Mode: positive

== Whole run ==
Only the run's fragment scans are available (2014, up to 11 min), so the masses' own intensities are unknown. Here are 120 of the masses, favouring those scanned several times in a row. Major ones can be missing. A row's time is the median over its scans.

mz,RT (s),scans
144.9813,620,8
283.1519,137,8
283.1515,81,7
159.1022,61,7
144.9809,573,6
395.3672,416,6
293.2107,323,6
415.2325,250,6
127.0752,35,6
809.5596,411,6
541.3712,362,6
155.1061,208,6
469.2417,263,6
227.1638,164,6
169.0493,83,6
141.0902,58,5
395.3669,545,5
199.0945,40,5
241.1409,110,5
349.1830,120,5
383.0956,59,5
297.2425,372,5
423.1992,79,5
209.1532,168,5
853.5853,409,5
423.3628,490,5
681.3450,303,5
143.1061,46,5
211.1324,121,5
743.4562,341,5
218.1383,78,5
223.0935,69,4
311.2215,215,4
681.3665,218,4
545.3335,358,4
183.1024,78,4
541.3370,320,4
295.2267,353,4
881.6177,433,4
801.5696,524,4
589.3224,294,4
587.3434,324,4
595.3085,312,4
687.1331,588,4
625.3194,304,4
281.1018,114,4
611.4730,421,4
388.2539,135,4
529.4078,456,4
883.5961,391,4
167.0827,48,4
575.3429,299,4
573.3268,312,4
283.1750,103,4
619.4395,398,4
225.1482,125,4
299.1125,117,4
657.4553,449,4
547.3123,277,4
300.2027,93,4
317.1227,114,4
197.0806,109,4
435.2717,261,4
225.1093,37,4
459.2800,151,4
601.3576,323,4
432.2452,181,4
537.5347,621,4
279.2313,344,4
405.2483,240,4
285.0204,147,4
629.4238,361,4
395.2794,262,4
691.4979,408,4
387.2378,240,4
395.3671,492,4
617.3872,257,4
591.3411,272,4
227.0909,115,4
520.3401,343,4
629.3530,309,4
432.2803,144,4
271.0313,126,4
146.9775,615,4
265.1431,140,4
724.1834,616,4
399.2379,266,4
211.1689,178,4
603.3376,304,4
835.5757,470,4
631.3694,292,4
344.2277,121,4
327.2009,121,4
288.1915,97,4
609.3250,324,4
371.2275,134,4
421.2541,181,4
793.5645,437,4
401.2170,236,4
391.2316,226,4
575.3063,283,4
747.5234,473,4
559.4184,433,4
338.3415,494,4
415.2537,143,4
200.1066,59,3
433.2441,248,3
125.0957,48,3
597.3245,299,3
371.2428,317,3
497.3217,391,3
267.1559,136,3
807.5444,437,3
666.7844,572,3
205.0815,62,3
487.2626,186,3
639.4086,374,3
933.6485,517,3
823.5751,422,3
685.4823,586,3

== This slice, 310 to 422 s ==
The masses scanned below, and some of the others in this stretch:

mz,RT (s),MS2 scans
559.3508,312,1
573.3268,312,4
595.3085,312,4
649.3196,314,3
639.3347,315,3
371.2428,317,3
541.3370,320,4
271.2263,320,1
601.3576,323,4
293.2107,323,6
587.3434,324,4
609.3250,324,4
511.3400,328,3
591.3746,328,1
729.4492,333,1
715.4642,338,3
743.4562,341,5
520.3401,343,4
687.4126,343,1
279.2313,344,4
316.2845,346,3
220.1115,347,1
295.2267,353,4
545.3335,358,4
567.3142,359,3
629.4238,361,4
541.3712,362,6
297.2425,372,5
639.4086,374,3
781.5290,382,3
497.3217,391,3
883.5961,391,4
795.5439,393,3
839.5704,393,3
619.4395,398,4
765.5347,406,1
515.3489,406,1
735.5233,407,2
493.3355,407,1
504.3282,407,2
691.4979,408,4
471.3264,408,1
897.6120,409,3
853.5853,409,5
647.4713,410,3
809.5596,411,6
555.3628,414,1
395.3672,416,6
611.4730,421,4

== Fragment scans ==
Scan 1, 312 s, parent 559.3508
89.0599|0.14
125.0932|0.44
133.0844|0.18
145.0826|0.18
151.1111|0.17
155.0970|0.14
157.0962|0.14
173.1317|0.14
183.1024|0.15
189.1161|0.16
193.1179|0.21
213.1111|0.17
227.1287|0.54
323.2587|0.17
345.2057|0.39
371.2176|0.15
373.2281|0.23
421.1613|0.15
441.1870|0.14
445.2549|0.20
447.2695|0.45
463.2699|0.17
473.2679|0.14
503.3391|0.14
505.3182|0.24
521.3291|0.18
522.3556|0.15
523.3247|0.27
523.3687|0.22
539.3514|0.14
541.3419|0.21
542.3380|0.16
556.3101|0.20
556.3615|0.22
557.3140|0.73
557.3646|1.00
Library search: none. No confident formula. Precursor loses 3 H2O to 505.3182. Small ions: 173.1317 C13H17+, 151.1111 C10H15O+, 89.0599 C4H9O2+.

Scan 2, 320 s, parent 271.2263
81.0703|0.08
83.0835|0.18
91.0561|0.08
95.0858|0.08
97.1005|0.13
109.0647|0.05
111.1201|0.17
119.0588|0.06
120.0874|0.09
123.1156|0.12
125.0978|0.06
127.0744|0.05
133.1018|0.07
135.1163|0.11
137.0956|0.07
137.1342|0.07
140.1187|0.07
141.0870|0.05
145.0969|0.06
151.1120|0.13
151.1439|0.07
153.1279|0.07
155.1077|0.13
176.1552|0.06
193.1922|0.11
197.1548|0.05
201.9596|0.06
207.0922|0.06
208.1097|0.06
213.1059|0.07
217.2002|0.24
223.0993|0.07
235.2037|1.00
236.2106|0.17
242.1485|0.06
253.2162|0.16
The ion is C16H31O3+.
Peaks:
  253.2162 C16H29O2+ loss of H2O
  235.2037 C16H27O+ loss of 2 H2O
  137.0956 C9H13O+
  135.1163 C10H15+
  127.0744 C7H11O2+
  123.1156 C9H15+
  109.0647 C7H9O+
  97.1005 C7H13+
  95.0858 C7H11+
  81.0703 C6H9+

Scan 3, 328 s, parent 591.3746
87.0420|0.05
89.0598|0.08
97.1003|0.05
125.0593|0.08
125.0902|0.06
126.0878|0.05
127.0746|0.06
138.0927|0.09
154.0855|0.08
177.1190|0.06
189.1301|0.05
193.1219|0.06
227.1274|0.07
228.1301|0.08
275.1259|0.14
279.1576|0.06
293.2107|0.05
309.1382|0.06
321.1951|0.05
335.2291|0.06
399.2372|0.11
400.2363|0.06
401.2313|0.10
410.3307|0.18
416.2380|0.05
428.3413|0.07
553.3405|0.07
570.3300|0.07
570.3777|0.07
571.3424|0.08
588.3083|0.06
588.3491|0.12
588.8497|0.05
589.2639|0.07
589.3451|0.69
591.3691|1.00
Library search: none. No confident formula. Small ions: 154.0855 C8H12NO2+, 127.0746 C7H11O2+, 125.0593 C7H9O2+, 97.1003 C7H13+, 89.0598 C4H9O2+.

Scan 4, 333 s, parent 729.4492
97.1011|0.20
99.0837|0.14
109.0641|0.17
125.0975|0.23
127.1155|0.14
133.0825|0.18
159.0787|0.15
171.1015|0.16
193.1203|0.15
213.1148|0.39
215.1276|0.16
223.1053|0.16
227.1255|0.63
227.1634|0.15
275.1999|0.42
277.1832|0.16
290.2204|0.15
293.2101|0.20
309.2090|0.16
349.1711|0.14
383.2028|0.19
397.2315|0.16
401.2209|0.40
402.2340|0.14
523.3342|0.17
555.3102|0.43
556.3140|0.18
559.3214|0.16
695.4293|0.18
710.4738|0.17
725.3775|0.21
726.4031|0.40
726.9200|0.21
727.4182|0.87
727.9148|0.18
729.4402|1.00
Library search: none. No confident formula. Small ions: 171.1015 C9H15O3+, 97.1011 C7H13+.

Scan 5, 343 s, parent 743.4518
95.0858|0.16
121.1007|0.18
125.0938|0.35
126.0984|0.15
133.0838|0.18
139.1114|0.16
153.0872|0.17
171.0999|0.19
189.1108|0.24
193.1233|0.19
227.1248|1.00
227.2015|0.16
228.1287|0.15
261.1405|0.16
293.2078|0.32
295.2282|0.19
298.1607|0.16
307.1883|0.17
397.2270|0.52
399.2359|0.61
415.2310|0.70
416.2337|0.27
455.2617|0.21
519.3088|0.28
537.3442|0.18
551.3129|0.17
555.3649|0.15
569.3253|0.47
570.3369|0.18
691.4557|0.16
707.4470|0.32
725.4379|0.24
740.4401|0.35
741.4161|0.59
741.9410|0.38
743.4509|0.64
Level 4: C37H56F2N10O4 | [M+H]+.
Peaks:
  743.4509 C37H57F2N10O4+ (precursor)
  725.4379 C37H55F2N10O3+ loss of H2O
  193.1233 C9H18FO3+
  189.1108 C9H17O4+
  139.1114 C9H15O+
  121.1007 C9H13+
  95.0858 C7H11+

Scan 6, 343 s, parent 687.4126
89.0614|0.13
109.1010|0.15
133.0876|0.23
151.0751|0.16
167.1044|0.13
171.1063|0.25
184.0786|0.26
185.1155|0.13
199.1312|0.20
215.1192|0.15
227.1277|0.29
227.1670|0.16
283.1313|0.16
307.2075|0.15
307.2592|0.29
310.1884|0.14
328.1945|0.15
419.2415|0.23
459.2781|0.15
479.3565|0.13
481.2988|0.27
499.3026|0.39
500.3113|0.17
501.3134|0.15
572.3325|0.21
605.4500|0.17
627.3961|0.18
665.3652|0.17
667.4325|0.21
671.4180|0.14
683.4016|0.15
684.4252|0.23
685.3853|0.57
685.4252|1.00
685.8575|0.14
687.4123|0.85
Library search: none. No confident formula. Small ions: 151.0751 C9H11O2+, 109.1010 C8H13+.

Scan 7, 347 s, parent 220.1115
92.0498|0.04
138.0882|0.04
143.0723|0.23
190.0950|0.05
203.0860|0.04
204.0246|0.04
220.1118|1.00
Tentatively N-Phenyl-2-naphthylamine, c1ccc(Nc2ccc3ccccc3c2)cc1 (C16H13N, [M+H]+). Class: Naphthalenes.
Possible structures for C16H13N [M+H]+ (probability):
  N-Phenyl-2-naphthylamine, c1ccc(Nc2ccc3ccccc3c2)cc1, p=0.61
  N-Phenyl-1-naphthylamine, c1ccc(Nc2cccc3ccccc23)cc1, p=0.21
  other, p=0.18
Peaks:
  220.1118 C16H14N+ (precursor)
  143.0723 C10H9N+•
  92.0498 C6H6N+

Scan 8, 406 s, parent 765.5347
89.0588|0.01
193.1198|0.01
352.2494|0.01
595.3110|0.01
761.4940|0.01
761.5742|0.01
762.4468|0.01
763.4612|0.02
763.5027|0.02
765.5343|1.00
Tentative composition C38H78NaO13+. This ion alone may not settle the call.

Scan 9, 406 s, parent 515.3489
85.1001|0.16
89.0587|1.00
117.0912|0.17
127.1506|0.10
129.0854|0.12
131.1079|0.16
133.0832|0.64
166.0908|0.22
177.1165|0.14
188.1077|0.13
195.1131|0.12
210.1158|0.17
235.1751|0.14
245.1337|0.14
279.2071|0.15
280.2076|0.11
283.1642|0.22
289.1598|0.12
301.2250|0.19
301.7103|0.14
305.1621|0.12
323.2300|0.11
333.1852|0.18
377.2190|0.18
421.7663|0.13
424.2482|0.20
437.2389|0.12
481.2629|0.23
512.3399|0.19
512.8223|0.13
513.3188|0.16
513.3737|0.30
Tentative composition C28H52O6P+. Much of the strong signal is not assigned to this ion.

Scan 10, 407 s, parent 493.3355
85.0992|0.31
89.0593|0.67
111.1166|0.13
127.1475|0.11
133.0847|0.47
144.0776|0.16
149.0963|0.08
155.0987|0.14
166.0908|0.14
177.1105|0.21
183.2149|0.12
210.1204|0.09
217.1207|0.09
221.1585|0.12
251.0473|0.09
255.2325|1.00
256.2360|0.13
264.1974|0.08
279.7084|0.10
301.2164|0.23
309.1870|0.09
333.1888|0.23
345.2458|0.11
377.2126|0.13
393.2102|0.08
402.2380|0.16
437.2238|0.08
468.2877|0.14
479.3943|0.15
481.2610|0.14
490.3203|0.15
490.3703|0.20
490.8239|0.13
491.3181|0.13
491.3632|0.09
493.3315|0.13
Tentative composition C25H49O9+. A better scan would help confirm this.

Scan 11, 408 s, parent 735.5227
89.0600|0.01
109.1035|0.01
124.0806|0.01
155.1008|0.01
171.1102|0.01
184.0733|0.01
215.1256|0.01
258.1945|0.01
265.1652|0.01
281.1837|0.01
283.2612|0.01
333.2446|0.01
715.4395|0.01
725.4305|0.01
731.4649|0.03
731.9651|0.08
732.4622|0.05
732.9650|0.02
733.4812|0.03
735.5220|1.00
Tentative composition C37H76NaO12+. This ion alone may not settle the call.

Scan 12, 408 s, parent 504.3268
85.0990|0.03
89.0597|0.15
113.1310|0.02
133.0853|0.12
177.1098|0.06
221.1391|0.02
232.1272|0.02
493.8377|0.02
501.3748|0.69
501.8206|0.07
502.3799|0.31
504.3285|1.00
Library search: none. No confident formula. Small ions: 133.0853 C6H13O3+, 89.0597 C4H9O2+. Commonly read as 133.0853 (polyethylene glycol unit), 89.0597 (polyethylene glycol unit), though other structures fit.

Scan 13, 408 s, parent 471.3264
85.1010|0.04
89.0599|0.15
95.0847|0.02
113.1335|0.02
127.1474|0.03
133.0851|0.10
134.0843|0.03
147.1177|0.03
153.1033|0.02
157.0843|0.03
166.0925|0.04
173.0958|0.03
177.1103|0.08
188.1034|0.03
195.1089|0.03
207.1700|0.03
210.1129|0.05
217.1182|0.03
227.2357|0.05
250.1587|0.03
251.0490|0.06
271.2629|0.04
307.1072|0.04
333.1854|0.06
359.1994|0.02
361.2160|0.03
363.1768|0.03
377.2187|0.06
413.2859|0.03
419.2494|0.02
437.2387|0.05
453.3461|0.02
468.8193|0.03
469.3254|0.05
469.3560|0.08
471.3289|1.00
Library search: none. No confident formula. Small ions: 127.1474 C9H19+, 95.0847 C7H11+, 89.0599 C4H9O2+, 85.1010 C6H13+. Commonly read as 89.0599 (polyethylene glycol unit), though other structures fit.

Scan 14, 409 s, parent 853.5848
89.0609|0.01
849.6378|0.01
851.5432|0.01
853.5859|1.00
Tentative composition C42H86NaO15+. This ion alone may not settle the call.

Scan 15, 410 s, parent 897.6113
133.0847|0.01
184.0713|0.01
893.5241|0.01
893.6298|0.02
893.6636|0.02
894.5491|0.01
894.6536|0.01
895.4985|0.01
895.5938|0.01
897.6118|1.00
Tentative composition C44H90NaO16+. This ion alone may not settle the call.

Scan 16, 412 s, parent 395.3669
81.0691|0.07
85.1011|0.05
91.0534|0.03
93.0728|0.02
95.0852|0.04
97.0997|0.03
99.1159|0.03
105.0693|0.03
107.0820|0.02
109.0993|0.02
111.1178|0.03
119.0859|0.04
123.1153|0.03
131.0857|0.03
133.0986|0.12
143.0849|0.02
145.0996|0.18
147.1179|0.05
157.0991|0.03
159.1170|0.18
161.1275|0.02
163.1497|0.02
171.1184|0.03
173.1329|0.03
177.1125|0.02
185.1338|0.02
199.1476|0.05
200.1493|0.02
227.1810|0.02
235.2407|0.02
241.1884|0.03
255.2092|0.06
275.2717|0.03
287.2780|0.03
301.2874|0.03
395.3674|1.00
The ion is C29H47+. A better scan would help confirm this.
Peaks:
  395.3674 C29H47+ (precursor)
  301.2874 C22H37+ loss of C7H10
  275.2717 C20H35+
  255.2092 C19H27+
  235.2407 C17H31+
  199.1476 C15H19+
  159.1170 C12H15+
  145.0996 C11H13+
  143.0849 C11H11+
  131.0857 C10H11+
  119.0859 C9H11+
  105.0693 C8H9+
  99.1159 C7H15+
  95.0852 C7H11+
  91.0534 C7H7+
  85.1011 C6H13+
  81.0691 C6H9+

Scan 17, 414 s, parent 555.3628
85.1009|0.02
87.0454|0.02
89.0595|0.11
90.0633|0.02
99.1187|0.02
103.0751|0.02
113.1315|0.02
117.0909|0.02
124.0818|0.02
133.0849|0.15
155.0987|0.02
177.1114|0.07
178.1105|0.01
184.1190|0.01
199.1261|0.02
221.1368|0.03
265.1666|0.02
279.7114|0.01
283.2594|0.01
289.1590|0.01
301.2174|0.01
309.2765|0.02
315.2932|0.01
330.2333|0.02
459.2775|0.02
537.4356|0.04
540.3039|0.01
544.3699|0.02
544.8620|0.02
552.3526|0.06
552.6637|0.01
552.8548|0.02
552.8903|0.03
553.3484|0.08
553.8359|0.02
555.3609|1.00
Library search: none. Candidate ion formulas, none certain: C29H51N2O8+ 0.16. Small ions: 117.0909 C6H13O2+, 113.1315 C8H17+, 103.0751 C5H11O2+, 89.0595 C4H9O2+, 85.1009 C6H13+. Commonly read as 89.0595 (polyethylene glycol unit), though other structures fit.

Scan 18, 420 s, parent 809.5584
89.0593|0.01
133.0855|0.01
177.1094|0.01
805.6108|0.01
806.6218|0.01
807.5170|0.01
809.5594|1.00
Tentative composition C40H82NaO14+. This ion alone may not settle the call.

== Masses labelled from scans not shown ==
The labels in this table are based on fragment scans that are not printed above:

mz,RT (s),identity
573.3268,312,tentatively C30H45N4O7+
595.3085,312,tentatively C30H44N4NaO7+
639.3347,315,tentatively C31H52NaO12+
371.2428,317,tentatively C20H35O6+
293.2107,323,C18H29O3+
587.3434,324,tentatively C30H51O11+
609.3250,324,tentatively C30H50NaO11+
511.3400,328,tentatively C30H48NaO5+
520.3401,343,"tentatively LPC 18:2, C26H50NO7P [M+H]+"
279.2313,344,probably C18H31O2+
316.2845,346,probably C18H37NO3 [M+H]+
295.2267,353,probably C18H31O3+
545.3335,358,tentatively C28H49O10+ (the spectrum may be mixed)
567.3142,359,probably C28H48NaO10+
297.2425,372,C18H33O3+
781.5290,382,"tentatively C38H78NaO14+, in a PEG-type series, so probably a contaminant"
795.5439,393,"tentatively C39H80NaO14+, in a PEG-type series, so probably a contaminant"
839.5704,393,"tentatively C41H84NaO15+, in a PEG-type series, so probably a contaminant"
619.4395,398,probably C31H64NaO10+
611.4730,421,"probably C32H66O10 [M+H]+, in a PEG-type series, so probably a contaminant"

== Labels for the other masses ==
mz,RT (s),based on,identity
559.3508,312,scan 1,no label
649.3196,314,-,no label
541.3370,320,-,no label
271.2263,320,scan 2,C16H31O3+
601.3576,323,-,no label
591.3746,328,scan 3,no label
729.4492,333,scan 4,no label
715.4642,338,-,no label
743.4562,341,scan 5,probably C37H56F2N10O4 [M+H]+
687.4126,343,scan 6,no label
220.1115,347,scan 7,"tentatively N-Phenyl-2-naphthylamine, C16H13N [M+H]+, usually a lab contaminant"
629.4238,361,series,"likely a PEG-type polymer or detergent, in a series with steps of C2H4O"
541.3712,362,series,"likely a PEG-type polymer or detergent, in a series with steps of C2H4O"
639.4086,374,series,"likely a PEG-type polymer or detergent, in a series with steps of C2H4O"
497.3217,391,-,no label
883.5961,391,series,"likely a PEG-type polymer or detergent, in a series with steps of C2H4O"
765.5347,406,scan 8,tentatively C38H78NaO13+
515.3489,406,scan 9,tentatively C28H52O6P+ (the spectrum may be mixed)
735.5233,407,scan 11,"tentatively C37H76NaO12+, in a PEG-type series, so probably a contaminant"
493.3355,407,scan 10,tentatively C25H49O9+
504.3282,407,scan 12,no label
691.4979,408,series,"likely a PEG-type polymer or detergent, in a series with steps of C2H4O"
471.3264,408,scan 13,no label
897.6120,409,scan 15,tentatively C44H90NaO16+
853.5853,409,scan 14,tentatively C42H86NaO15+
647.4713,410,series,"likely a PEG-type polymer or detergent, in a series with steps of C2H4O"
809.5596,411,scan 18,tentatively C40H82NaO14+
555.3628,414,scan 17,no label
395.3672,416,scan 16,probably C29H47+